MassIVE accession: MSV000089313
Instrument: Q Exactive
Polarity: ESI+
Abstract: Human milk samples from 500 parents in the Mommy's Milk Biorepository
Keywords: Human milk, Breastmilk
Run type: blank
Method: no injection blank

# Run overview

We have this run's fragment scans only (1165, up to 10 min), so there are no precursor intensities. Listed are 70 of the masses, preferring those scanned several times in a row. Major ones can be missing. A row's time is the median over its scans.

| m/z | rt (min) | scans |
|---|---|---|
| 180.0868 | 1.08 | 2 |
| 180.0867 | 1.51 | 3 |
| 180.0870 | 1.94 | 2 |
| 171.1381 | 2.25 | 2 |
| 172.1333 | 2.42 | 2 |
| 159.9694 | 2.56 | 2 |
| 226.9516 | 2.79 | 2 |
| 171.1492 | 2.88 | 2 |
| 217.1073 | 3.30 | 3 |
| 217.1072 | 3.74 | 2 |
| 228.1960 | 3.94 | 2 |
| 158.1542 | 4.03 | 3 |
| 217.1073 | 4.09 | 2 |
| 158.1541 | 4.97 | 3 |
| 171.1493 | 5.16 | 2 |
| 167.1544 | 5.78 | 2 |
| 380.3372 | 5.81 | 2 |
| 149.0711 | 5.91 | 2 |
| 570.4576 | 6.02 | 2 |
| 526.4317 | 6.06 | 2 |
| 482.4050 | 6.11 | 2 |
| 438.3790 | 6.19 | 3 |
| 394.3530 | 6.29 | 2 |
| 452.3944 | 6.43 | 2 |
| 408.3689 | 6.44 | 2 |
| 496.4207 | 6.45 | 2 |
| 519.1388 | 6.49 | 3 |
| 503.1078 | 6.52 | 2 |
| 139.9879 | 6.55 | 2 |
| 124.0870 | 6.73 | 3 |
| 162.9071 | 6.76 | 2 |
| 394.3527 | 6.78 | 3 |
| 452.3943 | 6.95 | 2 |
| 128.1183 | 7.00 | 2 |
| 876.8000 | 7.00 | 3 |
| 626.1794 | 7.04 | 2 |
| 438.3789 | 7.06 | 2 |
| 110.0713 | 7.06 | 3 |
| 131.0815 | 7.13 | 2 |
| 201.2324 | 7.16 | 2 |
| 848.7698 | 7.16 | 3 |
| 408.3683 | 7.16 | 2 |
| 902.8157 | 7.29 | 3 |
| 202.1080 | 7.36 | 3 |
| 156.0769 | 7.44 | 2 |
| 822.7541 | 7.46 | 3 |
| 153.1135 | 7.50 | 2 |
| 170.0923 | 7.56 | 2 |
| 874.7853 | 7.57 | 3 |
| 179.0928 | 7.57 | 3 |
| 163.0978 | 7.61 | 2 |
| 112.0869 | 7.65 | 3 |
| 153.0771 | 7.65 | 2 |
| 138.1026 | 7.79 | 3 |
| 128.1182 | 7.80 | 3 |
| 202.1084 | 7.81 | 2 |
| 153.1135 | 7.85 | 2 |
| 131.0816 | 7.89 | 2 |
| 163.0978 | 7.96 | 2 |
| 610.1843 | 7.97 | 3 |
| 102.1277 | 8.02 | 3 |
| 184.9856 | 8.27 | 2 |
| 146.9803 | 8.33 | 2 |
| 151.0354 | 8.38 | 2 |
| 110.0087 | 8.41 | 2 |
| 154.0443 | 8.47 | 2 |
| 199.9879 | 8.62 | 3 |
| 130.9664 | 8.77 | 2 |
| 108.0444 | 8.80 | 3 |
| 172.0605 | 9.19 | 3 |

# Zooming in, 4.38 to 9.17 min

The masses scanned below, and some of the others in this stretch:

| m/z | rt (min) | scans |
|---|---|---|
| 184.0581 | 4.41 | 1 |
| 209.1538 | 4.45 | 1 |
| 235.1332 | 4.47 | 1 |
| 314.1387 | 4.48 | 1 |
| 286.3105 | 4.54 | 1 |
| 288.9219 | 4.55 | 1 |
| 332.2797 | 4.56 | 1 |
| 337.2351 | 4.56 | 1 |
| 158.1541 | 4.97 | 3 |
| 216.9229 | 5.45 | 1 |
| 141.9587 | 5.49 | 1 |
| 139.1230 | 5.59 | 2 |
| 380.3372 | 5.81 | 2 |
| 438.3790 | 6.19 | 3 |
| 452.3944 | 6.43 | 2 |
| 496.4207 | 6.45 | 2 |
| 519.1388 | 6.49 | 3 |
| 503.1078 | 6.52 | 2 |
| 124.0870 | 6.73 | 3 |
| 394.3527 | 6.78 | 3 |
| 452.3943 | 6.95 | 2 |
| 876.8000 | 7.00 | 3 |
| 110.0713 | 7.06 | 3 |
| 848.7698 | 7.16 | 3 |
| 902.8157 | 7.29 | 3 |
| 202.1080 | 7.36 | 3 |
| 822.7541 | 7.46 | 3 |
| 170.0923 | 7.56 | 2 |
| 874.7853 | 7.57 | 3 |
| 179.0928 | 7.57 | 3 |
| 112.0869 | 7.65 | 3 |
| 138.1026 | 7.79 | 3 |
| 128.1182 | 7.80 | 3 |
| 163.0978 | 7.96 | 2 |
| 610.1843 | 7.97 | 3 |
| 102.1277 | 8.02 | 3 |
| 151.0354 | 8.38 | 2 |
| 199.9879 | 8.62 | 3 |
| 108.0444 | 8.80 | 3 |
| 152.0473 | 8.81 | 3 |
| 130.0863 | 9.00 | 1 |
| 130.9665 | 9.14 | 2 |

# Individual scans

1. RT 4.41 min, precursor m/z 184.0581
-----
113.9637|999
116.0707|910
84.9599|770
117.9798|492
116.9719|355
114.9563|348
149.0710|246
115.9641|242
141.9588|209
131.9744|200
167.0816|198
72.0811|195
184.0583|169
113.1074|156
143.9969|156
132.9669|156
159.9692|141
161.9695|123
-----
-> Tentative composition C6H11NNaO4+. A better scan would help confirm this. Some main peaks are unassigned, so the spectrum may be mixed.

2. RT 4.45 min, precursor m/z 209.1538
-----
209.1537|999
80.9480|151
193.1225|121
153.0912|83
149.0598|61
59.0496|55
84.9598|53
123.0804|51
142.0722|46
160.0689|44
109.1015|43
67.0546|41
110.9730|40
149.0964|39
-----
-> Tentative composition C13H21O2+. Estimated probability 0.81.
Assigned peaks:
m/z 209.1537 C13H21O2+ (precursor)
m/z 193.1225 C12H17O2+ (loss of CH4)
m/z 153.0912 C9H13O2+ (loss of C4H8)
m/z 149.0964 C10H13O+ (loss of C3H8O)
m/z 123.0804 C8H11O+ (loss of C5H10O)
m/z 109.1015 C8H13+
m/z 67.0546 C5H7+
m/z 59.0496 C3H7O+

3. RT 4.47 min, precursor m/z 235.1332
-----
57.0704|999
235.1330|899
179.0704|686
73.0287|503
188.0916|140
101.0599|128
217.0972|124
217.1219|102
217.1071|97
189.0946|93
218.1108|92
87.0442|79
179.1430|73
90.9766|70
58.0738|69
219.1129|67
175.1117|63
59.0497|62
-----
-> Ion C14H19O3+, likely [M+H]+ of C14H18O3; structure open. Estimated probability 0.72.
Assigned peaks:
m/z 235.1330 C14H19O3+ (precursor)
m/z 217.1219 C14H17O2+ (loss of H2O)
m/z 179.1430 C12H19O+ (loss of C2O2)
m/z 179.0704 C10H11O3+ (loss of C4H8)
m/z 175.1117 C12H15O+ (loss of C2H4O2)
m/z 101.0599 C5H9O2+
m/z 87.0442 C4H7O2+
m/z 73.0287 C3H5O2+
m/z 59.0497 C3H7O+
m/z 57.0704 C4H9+
Ranked candidates for C14H18O3 [M+H]+:
CC(C)(C)c1cc(C(=O)O)c(O)c2c1CCC2: 0.05
CC(C)(C)c1cc2c(c(C(=O)O)c1O)CCC2: 0.05
7-tert-butyl-5,8-dihydroxy-3,4-dihydro-2H-naphthalen-1-one, CC(C)(C)c1cc(O)c2c(c1O)C(=O)CCC2: 0.04
CC(C)(C)c1cc(C(=O)O)cc2c1OC2(C)C: 0.03
other: 0.83

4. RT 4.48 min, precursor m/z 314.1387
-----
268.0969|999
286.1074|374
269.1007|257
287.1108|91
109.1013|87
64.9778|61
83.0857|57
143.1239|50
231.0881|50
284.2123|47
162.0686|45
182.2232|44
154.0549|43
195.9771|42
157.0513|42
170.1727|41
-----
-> [M+H]+ of C18H19NO4, probably Coumarin 314, CCOC(=O)c1cc2cc3c4c(c2oc1=O)CCCN4CCC3. Estimated probability 0.84. Likely class: Coumarins and derivatives. A better scan would help confirm this.
Assigned peaks:
m/z 286.1074 C16H16NO4+ (loss of C2H4)
m/z 268.0969 C16H14NO3+ (loss of C2H6O)
m/z 109.1013 C8H13+
m/z 83.0857 C6H11+
Ranked candidates for C18H19NO4 [M+H]+:
Coumarin 314, CCOC(=O)c1cc2cc3c4c(c2oc1=O)CCCN4CCC3: 0.84
other: 0.16

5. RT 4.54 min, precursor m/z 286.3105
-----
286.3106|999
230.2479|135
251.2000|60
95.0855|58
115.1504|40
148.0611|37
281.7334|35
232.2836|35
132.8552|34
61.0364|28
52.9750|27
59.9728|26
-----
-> Tentative composition C18H40NO+.

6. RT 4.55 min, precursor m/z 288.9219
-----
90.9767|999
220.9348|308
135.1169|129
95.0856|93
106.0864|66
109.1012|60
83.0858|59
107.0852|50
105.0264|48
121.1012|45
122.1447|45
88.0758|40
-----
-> Reads as inorganic or metal-containing ion. A better scan would help confirm this. Estimated probability 0.78.

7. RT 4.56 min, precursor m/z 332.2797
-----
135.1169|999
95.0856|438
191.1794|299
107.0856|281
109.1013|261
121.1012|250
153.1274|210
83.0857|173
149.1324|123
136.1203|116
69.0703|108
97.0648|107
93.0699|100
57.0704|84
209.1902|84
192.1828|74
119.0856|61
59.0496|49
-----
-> Ion C18H38NO4+, likely [M+NH4]+ of C18H34O4; structure open. Estimated probability 0.89.
Assigned peaks:
m/z 153.1274 C10H17O+
m/z 149.1324 C11H17+
m/z 135.1169 C10H15+
m/z 121.1012 C9H13+
m/z 119.0856 C9H11+
m/z 109.1013 C8H13+
m/z 107.0856 C8H11+
m/z 97.0648 C6H9O+
m/z 95.0856 C7H11+
m/z 93.0699 C7H9+
m/z 83.0857 C6H11+
m/z 69.0703 C5H9+
m/z 59.0496 C3H7O+
m/z 57.0704 C4H9+
Ranked candidates for C18H34O4 [M+NH4]+:
CC(C)CC(C)(C#CC(C)(CC(C)C)OCCO)OCCO: 0.29
other: 0.71

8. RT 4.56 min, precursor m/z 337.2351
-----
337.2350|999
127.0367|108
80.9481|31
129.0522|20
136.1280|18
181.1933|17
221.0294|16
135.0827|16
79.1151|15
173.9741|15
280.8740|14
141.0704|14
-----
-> Elutes with scan 7, and the two masses fit one molecule, C18H34O4, as [M+NH4]+ there and [M+Na]+ here. So this ion is probably C18H34NaO4+.

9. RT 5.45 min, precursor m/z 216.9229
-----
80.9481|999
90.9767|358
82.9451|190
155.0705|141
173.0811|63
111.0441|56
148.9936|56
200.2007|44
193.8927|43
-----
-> Reads as salt cluster ion (C2O2ClF3Na3+). Estimated probability 0.97.

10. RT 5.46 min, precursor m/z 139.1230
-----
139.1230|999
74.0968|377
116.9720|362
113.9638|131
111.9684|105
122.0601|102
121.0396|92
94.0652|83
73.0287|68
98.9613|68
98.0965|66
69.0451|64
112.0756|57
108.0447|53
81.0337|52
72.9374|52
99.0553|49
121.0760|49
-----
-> Tentative composition C8H15N2+. A better scan would help confirm this.

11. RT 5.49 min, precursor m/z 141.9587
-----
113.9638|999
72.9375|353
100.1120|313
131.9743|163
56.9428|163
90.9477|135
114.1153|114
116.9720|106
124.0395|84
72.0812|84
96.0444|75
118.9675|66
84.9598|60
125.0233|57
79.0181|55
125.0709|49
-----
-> Reads as inorganic or metal-containing ion. Estimated probability 0.80.

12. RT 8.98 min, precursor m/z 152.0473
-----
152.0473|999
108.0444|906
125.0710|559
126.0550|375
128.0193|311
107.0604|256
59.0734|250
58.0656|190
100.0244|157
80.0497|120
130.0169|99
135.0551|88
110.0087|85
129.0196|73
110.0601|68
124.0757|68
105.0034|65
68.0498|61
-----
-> The ion is C6H11KNO+. This ion alone may not settle the call. Some main peaks are unassigned, so the spectrum may be mixed.

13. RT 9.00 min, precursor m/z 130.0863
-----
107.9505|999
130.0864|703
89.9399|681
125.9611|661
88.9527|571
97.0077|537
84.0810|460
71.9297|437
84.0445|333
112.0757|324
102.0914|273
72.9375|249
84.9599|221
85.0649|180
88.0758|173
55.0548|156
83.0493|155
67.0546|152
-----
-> Ion C6H12NO2+, likely [M+H]+ of C6H11NO2; structure open. Some main peaks are unassigned, so the spectrum may be mixed.

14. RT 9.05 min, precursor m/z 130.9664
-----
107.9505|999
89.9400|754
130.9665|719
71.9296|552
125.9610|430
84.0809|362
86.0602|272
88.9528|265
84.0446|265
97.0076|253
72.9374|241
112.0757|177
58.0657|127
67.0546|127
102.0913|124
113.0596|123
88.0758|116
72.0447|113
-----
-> Reads as iron adduct ion (FeC2H5NO2+). Estimated probability 0.97.

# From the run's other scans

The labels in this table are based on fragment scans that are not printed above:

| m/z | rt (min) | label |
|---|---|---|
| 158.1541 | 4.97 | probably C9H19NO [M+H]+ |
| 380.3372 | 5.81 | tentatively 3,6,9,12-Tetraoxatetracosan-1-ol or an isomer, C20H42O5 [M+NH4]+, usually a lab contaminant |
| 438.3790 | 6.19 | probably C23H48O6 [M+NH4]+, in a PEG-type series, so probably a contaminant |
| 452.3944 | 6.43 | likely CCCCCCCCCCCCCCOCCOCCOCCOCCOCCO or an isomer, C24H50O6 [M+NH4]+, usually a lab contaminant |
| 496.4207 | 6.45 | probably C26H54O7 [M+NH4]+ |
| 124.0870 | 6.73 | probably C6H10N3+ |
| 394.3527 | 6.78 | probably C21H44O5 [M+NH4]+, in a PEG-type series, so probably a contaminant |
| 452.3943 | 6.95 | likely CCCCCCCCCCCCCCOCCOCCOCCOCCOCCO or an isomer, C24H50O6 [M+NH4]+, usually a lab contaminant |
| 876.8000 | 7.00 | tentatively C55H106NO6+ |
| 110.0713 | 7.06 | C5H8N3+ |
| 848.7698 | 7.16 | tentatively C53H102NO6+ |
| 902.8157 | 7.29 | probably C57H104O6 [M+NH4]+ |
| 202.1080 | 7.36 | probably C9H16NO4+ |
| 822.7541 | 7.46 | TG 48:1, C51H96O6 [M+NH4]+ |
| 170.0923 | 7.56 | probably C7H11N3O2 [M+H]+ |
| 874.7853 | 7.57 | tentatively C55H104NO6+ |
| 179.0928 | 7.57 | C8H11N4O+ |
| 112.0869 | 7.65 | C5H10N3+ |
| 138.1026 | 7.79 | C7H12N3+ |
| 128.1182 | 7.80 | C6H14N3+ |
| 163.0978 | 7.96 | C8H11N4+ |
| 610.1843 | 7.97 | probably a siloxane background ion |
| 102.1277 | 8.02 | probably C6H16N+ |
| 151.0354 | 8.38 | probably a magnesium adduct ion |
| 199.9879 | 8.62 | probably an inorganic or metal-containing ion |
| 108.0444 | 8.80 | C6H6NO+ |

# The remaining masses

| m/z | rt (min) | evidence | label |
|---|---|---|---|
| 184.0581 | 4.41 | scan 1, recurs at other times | tentatively C6H11NNaO4+ (the spectrum may be mixed) (perhaps background, or a peak's tail) |
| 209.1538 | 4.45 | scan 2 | tentatively C13H21O2+ |
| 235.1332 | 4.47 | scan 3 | probably C14H18O3 [M+H]+ |
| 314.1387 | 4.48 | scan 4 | likely Coumarin 314, C18H19NO4 [M+H]+, usually a lab contaminant |
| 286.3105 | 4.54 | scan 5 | tentatively C18H40NO+ |
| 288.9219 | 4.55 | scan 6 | probably an inorganic or metal-containing ion |
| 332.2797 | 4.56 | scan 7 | probably C18H34O4 [M+NH4]+ |
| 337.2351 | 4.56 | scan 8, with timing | probably [M+Na]+ of the molecule that gives 332.2797 (C18H34O4) |
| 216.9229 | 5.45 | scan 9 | probably a salt cluster ion |
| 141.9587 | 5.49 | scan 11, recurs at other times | probably an inorganic or metal-containing ion (perhaps background, or a peak's tail) |
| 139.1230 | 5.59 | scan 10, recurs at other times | tentatively C8H15N2+ (perhaps background, or a peak's tail) |
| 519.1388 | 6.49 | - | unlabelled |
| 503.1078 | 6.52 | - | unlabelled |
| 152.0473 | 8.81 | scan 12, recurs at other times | probably C6H11KNO+ (the spectrum may be mixed) (perhaps background, or a peak's tail) |
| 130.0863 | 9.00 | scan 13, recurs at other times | probably C6H11NO2 [M+H]+ (the spectrum may be mixed) (perhaps background, or a peak's tail) |
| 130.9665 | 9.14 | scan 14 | probably an iron adduct ion |

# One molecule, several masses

- At 4.56 min, 2 masses probably come from one molecule, C18H34O4: 332.2797 [M+NH4]+ and 337.2351 [M+Na]+.